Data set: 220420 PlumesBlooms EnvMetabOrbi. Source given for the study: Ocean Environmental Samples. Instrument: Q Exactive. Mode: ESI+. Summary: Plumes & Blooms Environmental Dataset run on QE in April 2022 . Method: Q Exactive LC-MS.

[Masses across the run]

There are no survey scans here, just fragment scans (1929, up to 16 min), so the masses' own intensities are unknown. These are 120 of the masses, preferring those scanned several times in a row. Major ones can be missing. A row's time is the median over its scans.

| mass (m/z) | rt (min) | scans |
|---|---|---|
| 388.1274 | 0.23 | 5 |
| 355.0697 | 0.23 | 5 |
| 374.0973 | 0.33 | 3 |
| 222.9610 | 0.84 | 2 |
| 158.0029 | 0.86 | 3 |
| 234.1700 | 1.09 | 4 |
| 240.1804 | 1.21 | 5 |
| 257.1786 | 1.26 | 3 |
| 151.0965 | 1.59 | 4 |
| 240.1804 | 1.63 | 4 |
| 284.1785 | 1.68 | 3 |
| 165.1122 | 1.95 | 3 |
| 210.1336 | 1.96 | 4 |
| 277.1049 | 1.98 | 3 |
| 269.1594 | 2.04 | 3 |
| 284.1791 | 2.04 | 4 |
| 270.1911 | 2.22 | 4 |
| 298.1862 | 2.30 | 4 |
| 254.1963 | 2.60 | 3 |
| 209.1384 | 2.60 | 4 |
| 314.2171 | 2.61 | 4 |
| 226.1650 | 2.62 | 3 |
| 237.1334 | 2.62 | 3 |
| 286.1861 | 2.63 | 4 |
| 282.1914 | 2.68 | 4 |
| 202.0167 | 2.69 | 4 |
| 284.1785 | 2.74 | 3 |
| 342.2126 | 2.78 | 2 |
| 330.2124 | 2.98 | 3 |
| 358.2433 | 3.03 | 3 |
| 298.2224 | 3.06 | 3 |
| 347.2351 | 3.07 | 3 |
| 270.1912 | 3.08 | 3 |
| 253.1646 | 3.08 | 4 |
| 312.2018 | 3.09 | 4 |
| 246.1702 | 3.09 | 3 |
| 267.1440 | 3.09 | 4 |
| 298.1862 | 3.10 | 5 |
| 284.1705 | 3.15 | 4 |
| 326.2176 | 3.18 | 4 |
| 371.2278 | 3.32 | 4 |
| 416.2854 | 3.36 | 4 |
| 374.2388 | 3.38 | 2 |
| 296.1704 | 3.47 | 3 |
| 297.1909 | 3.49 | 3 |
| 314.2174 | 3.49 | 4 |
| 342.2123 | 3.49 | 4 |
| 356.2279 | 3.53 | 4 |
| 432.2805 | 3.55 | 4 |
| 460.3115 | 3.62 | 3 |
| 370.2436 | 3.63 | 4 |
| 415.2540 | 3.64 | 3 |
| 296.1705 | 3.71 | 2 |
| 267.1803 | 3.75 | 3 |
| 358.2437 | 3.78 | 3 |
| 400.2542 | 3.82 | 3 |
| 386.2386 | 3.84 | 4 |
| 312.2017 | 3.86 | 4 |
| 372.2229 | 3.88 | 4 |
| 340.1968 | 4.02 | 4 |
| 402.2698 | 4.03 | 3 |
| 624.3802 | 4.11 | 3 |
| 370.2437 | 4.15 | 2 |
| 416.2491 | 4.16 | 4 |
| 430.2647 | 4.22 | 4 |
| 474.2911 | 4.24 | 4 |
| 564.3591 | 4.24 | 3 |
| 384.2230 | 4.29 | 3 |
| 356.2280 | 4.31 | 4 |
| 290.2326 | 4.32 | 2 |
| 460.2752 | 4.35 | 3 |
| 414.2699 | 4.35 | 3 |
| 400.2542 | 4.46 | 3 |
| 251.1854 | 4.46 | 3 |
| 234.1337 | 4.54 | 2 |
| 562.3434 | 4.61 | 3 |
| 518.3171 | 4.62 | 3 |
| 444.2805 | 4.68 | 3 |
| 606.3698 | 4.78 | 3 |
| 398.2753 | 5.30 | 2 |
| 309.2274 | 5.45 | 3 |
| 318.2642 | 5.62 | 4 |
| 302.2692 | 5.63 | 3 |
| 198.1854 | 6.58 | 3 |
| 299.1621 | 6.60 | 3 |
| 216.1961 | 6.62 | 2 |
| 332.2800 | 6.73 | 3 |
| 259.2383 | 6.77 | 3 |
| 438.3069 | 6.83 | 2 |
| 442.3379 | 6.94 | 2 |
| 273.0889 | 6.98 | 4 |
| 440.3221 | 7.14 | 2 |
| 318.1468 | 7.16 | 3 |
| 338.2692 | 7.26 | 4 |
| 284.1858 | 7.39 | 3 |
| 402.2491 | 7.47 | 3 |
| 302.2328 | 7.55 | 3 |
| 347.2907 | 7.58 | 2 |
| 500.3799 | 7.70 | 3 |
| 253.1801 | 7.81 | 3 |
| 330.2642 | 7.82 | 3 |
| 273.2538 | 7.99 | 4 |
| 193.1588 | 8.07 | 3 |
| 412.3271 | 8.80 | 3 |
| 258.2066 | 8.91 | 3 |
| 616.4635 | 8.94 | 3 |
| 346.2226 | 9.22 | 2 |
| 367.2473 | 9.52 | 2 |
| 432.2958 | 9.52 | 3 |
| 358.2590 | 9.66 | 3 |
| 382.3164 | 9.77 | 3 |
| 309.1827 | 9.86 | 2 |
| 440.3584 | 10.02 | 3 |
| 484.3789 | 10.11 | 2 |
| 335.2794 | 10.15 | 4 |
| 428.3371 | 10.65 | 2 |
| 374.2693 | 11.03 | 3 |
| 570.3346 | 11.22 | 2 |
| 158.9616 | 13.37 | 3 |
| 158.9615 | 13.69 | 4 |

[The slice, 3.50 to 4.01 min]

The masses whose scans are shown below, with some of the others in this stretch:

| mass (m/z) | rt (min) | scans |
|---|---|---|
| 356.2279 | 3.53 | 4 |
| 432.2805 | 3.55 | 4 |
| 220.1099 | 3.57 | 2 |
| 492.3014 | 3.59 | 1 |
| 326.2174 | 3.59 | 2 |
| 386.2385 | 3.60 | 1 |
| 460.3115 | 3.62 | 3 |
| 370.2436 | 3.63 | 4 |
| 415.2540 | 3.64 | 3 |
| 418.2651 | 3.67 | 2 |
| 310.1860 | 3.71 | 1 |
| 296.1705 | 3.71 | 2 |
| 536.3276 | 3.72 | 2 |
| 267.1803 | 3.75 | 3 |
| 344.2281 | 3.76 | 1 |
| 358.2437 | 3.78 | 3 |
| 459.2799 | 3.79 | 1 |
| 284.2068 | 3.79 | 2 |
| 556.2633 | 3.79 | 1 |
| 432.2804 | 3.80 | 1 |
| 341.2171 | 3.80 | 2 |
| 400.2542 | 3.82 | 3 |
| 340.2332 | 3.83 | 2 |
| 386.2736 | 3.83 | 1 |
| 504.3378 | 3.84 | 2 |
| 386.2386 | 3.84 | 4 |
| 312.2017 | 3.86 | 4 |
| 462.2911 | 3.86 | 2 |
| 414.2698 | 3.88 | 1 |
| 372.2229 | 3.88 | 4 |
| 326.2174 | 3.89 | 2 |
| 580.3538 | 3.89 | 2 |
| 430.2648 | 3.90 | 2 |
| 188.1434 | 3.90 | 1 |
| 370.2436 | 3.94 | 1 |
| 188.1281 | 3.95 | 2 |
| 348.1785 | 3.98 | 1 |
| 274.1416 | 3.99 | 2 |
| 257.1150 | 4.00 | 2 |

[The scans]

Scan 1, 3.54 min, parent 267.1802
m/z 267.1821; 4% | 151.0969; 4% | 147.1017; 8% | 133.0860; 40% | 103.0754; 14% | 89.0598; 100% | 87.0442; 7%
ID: Likely formula C12H26O6 ([M+H]+, ion C12H27O6+). Confidence 0.94. Likely class: Organooxygen compounds.
Peak formulas, by exact mass: m/z 87.0442 C4H7O2+; m/z 89.0598 C4H9O2+; m/z 103.0754 C5H11O2+; m/z 147.1017 C7H15O3+; m/z 151.0969 C6H15O4+; m/z 267.1821 precursor
Ranked candidates for C12H26O6 [M+H]+: CC(CO)OCC(C)OCCOCCOCCO (in silico): 8%; CC(CO)OC(C)COCCOCCOCCO (in silico): 4%; CC(O)COC(C)COCCOCCOCCO (in silico): 3%; other: 85%

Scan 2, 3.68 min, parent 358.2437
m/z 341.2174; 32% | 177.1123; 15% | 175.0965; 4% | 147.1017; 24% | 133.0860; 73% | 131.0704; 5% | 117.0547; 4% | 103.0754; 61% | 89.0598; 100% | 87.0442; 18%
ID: [M+NH4]+ of C15H32O8, probably COCCOCCOCCOCCOCCOCCOCCO. Confidence 0.75. Likely class: Organooxygen compounds.
Peak formulas, by exact mass: m/z 87.0442 C4H7O2+; m/z 89.0598 C4H9O2+; m/z 103.0754 C5H11O2+ (*CCOCCOC); m/z 131.0704 C6H11O3+; m/z 147.1017 C7H15O3+ (*CCOCCOCCOC); m/z 177.1123 C8H17O4+; m/z 341.2174 C15H33O8+
Ranked candidates for C15H32O8 [M+NH4]+: COCCOCCOCCOCCOCCOCCOCCO: 75%; other: 25%

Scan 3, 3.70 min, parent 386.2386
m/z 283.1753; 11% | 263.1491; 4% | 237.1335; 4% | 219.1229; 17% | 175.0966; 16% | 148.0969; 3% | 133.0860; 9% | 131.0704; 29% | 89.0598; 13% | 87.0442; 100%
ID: Likely formula C16H32O9 ([M+NH4]+, ion C16H36NO9+). Confidence 0.95.
Peak formulas, by exact mass: m/z 87.0442 C4H7O2+; m/z 89.0598 C4H9O2+; m/z 131.0704 C6H11O3+; m/z 175.0966 C8H15O4+; m/z 283.1753 C12H27O7+
Ranked candidates for C16H32O9 [M+NH4]+: CC(=O)OCCOCCOCCOCCOCCOCCOCCO (in silico): 7%; COC(=O)CCOCCOCCOCCOCCOCCOCCO: 3%; other: 90%

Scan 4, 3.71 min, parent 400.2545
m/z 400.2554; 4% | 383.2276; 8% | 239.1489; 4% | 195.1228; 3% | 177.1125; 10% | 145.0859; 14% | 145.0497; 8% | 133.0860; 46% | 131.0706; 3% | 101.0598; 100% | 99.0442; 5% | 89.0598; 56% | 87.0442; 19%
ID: Likely formula C17H34O9 ([M+NH4]+, ion C17H38NO9+). Confidence 0.89.
Peak formulas, by exact mass: m/z 87.0442 C4H7O2+; m/z 89.0598 C4H9O2+; m/z 99.0442 C5H7O2+; m/z 101.0598 C5H9O2+; m/z 145.0497 C6H9O4+; m/z 145.0859 C7H13O3+; m/z 177.1125 C8H17O4+; m/z 239.1489 C10H23O6+; m/z 383.2276 C17H35O9+; m/z 400.2554 precursor
Ranked candidates for C17H34O9 [M+NH4]+: COCCOCCOCCOCCOCCOCCOCCC(=O)OC: 16%; CCOC(=O)CCOCCOCCOCCOCCOCCOCCO: 12%; other: 72%

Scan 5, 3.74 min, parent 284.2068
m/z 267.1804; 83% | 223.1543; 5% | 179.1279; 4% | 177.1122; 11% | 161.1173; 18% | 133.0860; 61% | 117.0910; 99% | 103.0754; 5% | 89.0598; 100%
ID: Tentatively 3,6,9,12,15-Pentaoxaheptadecan-1-ol, CCOCCOCCOCCOCCOCCO (C12H26O6, [M+NH4]+). Confidence 0.60. Likely class: Organooxygen compounds.
Peak formulas, by exact mass: m/z 89.0598 C4H9O2+; m/z 103.0754 C5H11O2+; m/z 117.0910 C6H13O2+; m/z 223.1543 C10H23O5+; m/z 267.1804 C12H27O6+
Ranked candidates for C12H26O6 [M+NH4]+: 3,6,9,12,15-Pentaoxaheptadecan-1-ol, CCOCCOCCOCCOCCOCCO: 60%; other: 40%

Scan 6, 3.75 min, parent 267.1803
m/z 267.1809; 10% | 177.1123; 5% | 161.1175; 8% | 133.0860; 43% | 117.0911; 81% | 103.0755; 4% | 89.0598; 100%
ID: The ion is C12H27O6+. Confidence 1.00. Likely class: Organooxygen compounds.
Peak formulas, by exact mass: m/z 89.0598 C4H9O2+; m/z 117.0911 C6H13O2+; m/z 161.1175 C8H17O3+; m/z 177.1123 C8H17O4+; m/z 267.1809 precursor

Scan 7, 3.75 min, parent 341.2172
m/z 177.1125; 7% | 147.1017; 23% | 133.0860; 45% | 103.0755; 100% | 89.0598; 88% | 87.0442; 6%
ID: Comes out with scan 2, and together they fit one molecule, C15H32O8, as [M+NH4]+ there and [M+H]+ here. Tentatively COCCOCCOCCOCCOCCOCCOCCO (C15H32O8, [M+H]+). Confidence 0.70. Likely class: Organooxygen compounds.
Peak formulas, by exact mass: m/z 87.0442 C4H7O2+; m/z 89.0598 C4H9O2+; m/z 103.0755 C5H11O2+; m/z 147.1017 C7H15O3+; m/z 177.1125 C8H17O4+
Ranked candidates for C15H32O8 [M+H]+: COCCOCCOCCOCCOCCOCCOCCO: 70%; other: 30%

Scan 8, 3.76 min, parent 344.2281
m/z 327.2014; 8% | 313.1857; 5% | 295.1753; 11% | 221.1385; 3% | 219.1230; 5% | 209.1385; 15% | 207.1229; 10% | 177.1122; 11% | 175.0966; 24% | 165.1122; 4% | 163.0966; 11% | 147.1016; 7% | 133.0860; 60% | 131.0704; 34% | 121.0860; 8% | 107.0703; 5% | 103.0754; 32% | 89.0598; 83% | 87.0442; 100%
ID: Likely formula C14H30O8 ([M+NH4]+, ion C14H34NO8+). Confidence 0.95. Likely class: Organooxygen compounds.
Peak formulas, by exact mass: m/z 87.0442 C4H7O2+; m/z 89.0598 C4H9O2+; m/z 103.0754 C5H11O2+; m/z 107.0703 C4H11O3+; m/z 121.0860 C5H13O3+; m/z 131.0704 C6H11O3+; m/z 147.1016 C7H15O3+; m/z 163.0966 C7H15O4+; m/z 175.0966 C8H15O4+; m/z 177.1122 C8H17O4+; m/z 209.1385 C9H21O5+; m/z 295.1753 C13H27O7+; m/z 313.1857 C13H29O8+; m/z 327.2014 C14H31O8+
Ranked candidates for C14H30O8 [M+NH4]+: heptaethylene glycol, OCCOCCOCCOCCOCCOCCOCCO: 18%; COC(COCCOCCOCCOCCOCCO)OC (in silico): 10%; other: 72%

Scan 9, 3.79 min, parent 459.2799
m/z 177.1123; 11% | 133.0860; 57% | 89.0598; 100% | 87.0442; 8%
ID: The ion is C20H43O11+. Confidence 0.99. Likely class: Organooxygen compounds.
Peak formulas, by exact mass: m/z 87.0442 C4H7O2+; m/z 89.0598 C4H9O2+; m/z 177.1123 C8H17O4+

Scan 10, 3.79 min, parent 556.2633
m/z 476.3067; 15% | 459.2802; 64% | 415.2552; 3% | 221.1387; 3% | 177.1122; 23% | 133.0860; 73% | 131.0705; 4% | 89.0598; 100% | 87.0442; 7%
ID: Tentatively O=S(=O)(O)OCCOCCOCCOCCOCCOCCOCCOCCOCCOCCO (C20H42O14S, [M+NH4]+). Confidence 0.65. Likely class: Organic sulfuric acids and derivatives.
Peak formulas, by exact mass: m/z 87.0442 C4H7O2+; m/z 89.0598 C4H9O2+; m/z 177.1122 C8H17O4+; m/z 459.2802 C20H43O11+
Ranked candidates for C20H42O14S [M+NH4]+: O=S(=O)(O)OCCOCCOCCOCCOCCOCCOCCOCCOCCOCCO: 65%; other: 35%

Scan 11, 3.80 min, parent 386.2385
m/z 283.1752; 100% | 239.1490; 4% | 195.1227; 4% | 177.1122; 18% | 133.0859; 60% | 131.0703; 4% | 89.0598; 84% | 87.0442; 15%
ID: Likely formula C16H32O9 ([M+NH4]+, ion C16H36NO9+). Confidence 0.94.
Peak formulas, by exact mass: m/z 87.0442 C4H7O2+; m/z 89.0598 C4H9O2+; m/z 131.0703 C6H11O3+; m/z 177.1122 C8H17O4+; m/z 195.1227 C8H19O5+; m/z 239.1490 C10H23O6+; m/z 283.1752 C12H27O7+
Ranked candidates for C16H32O9 [M+NH4]+: COC(=O)CCOCCOCCOCCOCCOCCOCCO: 11%; other: 89%

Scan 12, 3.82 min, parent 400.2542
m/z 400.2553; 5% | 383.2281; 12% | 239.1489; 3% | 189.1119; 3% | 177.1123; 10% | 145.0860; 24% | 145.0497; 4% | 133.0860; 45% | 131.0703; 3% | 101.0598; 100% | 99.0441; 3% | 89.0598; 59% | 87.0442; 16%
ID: Likely formula C17H34O9 ([M+NH4]+, ion C17H38NO9+). Confidence 0.97.
Peak formulas, by exact mass: m/z 87.0442 C4H7O2+; m/z 89.0598 C4H9O2+; m/z 101.0598 C5H9O2+; m/z 145.0497 C6H9O4+; m/z 145.0860 C7H13O3+; m/z 177.1123 C8H17O4+; m/z 383.2281 C17H35O9+; m/z 400.2553 precursor
Ranked candidates for C17H34O9 [M+NH4]+: CCOC(=O)CCOCCOCCOCCOCCOCCOCCO: 24%; OCCOCCOCCOCCOCCOCCOCC1COCCO1 (in silico): 5%; other: 71%

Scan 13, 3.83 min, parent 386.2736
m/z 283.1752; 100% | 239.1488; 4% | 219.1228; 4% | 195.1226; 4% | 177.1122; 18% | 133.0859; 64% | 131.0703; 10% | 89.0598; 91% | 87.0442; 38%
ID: Ion formula probably C17H40NO8+. Confidence 0.57.
Peak formulas, by exact mass: m/z 87.0442 C4H7O2+; m/z 89.0598 C4H9O2+; m/z 131.0703 C6H11O3+; m/z 177.1122 C8H17O4+; m/z 195.1226 C8H19O5+; m/z 239.1488 C10H23O6+; m/z 283.1752 C12H27O7+

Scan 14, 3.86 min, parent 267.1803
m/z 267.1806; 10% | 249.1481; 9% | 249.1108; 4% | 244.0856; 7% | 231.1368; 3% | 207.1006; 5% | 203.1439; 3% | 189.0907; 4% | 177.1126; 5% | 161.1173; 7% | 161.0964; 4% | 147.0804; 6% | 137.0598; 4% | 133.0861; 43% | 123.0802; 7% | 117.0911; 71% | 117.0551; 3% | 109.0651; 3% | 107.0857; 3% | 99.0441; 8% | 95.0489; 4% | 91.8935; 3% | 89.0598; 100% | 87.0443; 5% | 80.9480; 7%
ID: Likely formula C12H26O6 ([M+H]+, ion C12H27O6+). Confidence 0.95. Likely class: Organooxygen compounds.
Peak formulas, by exact mass: m/z 87.0443 C4H7O2+; m/z 89.0598 C4H9O2+; m/z 95.0489 C6H7O+; m/z 99.0441 C5H7O2+; m/z 117.0911 C6H13O2+; m/z 123.0802 C8H11O+; m/z 137.0598 C8H9O2+; m/z 161.1173 C8H17O3+; m/z 177.1126 C8H17O4+; m/z 267.1806 precursor
Ranked candidates for C12H26O6 [M+H]+: 3,6,9,12,15-Pentaoxaheptadecan-1-ol, CCOCCOCCOCCOCCOCCO: 35%; other: 65%

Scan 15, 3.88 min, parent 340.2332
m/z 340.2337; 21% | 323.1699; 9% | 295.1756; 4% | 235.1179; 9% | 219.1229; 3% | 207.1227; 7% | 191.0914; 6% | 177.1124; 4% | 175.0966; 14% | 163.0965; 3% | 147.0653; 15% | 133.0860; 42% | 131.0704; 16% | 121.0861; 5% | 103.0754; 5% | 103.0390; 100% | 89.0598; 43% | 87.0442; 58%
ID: Likely formula C15H30O7 ([M+NH4]+, ion C15H34NO7+). Confidence 0.75.
Peak formulas, by exact mass: m/z 87.0442 C4H7O2+; m/z 89.0598 C4H9O2+; m/z 103.0390 C4H7O3+; m/z 103.0754 C5H11O2+; m/z 121.0861 C5H13O3+; m/z 131.0704 C6H11O3+; m/z 147.0653 C6H11O4+; m/z 175.0966 C8H15O4+; m/z 207.1227 C9H19O5+; m/z 295.1756 C13H27O7+; m/z 340.2337 precursor

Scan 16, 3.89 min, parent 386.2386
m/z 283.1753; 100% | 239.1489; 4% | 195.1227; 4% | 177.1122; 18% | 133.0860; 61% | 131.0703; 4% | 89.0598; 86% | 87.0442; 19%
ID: Likely formula C16H32O9 ([M+NH4]+, ion C16H36NO9+). Confidence 0.94.
Peak formulas, by exact mass: m/z 87.0442 C4H7O2+; m/z 89.0598 C4H9O2+; m/z 131.0703 C6H11O3+; m/z 177.1122 C8H17O4+; m/z 195.1227 C8H19O5+; m/z 283.1753 C12H27O7+
Ranked candidates for C16H32O9 [M+NH4]+: COC(=O)CCOCCOCCOCCOCCOCCOCCO: 11%; other: 89%

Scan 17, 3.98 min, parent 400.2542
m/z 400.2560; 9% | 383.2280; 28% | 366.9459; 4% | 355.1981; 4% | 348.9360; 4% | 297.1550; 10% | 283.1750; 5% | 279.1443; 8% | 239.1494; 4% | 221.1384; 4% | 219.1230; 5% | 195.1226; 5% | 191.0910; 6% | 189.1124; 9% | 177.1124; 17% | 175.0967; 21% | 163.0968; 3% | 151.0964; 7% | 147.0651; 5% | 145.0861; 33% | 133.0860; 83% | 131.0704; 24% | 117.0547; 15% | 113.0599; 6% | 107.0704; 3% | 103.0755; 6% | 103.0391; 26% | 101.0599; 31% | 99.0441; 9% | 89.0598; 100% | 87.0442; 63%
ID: Likely formula C17H34O9 ([M+NH4]+, ion C17H38NO9+). Confidence 0.79.
Peak formulas, by exact mass: m/z 87.0442 C4H7O2+; m/z 89.0598 C4H9O2+; m/z 99.0441 C5H7O2+; m/z 101.0599 C5H9O2+; m/z 103.0391 C4H7O3+; m/z 103.0755 C5H11O2+; m/z 113.0599 C6H9O2+; m/z 117.0547 C5H9O3+; m/z 131.0704 C6H11O3+; m/z 145.0861 C7H13O3+; m/z 147.0651 C6H11O4+; m/z 151.0964 C6H15O4+; m/z 175.0967 C8H15O4+; m/z 177.1124 C8H17O4+; m/z 189.1124 C9H17O4+; m/z 191.0910 C8H15O5+; m/z 195.1226 C8H19O5+; m/z 219.1230 C10H19O5+; m/z 221.1384 C10H21O5+; m/z 239.1494 C10H23O6+; m/z 283.1750 C12H27O7+; m/z 297.1550 C12H25O8+; m/z 383.2280 C17H35O9+; m/z 400.2560 precursor

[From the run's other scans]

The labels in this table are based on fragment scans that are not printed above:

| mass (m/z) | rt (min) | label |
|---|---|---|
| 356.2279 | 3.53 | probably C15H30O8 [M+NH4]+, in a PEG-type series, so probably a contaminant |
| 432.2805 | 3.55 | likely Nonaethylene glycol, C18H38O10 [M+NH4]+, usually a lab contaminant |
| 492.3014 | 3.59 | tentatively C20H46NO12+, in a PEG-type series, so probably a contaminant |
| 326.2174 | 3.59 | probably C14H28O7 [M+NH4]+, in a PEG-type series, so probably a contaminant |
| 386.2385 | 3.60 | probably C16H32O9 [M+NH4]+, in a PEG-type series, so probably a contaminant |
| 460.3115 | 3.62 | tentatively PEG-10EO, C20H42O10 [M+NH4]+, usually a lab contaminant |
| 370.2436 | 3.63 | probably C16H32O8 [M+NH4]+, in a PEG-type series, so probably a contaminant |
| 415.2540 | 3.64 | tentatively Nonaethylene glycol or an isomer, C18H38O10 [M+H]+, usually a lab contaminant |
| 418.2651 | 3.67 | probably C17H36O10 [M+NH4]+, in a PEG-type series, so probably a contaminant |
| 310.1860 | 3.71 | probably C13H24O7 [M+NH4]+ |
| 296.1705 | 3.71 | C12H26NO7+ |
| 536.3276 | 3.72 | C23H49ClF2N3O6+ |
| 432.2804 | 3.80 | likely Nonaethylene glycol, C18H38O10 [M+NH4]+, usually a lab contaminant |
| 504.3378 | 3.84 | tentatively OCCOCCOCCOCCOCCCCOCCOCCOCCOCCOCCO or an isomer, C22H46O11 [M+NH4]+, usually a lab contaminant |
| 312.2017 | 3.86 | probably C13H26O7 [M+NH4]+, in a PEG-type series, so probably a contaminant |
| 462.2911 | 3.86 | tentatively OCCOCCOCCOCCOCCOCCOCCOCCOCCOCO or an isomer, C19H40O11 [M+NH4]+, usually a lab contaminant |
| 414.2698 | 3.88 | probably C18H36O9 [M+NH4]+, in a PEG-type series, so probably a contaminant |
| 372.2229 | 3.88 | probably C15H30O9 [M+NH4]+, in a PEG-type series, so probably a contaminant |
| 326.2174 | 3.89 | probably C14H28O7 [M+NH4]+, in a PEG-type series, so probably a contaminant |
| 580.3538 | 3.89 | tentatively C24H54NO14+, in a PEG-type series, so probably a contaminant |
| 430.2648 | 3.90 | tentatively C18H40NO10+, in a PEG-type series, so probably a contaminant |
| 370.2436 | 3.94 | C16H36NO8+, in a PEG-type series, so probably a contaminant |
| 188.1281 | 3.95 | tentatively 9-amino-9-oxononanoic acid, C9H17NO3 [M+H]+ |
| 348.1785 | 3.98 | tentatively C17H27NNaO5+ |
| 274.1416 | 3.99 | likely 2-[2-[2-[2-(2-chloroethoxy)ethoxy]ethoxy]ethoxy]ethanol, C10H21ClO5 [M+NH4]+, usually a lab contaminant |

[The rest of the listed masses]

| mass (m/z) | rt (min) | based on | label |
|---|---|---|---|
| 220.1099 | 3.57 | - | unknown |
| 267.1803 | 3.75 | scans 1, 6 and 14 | probably C12H26O6 [M+H]+ |
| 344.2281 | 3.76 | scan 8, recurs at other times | probably C14H30O8 [M+NH4]+ (perhaps background, or a peak's tail) |
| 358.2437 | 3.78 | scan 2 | likely COCCOCCOCCOCCOCCOCCOCCO, C15H32O8 [M+NH4]+, usually a lab contaminant |
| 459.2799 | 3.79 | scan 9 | C20H43O11+ |
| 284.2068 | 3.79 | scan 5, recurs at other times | tentatively 3,6,9,12,15-Pentaoxaheptadecan-1-ol, C12H26O6 [M+NH4]+, usually a lab contaminant (perhaps background, or a peak's tail) |
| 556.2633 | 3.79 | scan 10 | tentatively O=S(=O)(O)OCCOCCOCCOCCOCCOCCOCCOCCOCCOCCO, C20H42O14S [M+NH4]+, usually a lab contaminant |
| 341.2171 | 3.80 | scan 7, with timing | probably [M+H]+ of the molecule that gives 358.2437 (likely COCCOCCOCCOCCOCCOCCOCCO), usually a lab contaminant |
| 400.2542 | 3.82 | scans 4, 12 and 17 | probably C17H34O9 [M+NH4]+, in a PEG-type series, so probably a contaminant |
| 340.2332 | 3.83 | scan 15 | probably C15H30O7 [M+NH4]+ |
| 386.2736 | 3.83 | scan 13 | tentatively C17H40NO8+ |
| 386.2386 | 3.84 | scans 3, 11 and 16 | probably C16H32O9 [M+NH4]+, in a PEG-type series, so probably a contaminant |
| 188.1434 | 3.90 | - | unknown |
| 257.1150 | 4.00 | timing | probably [M+H]+ of the molecule that gives 274.1416 (C10H21ClO5), usually a lab contaminant |

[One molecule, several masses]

- At 3.78 min, 2 masses probably come from one molecule, likely COCCOCCOCCOCCOCCOCCOCCO (C15H32O8), usually a lab contaminant: 358.2437 [M+NH4]+ and 341.2171 [M+H]+.
- At 3.99 min, 2 masses probably come from one molecule, likely 2-[2-[2-[2-(2-chloroethoxy)ethoxy]ethoxy]ethoxy]ethanol (C10H21ClO5), usually a lab contaminant: 274.1416 [M+NH4]+ and 257.1150 [M+H]+.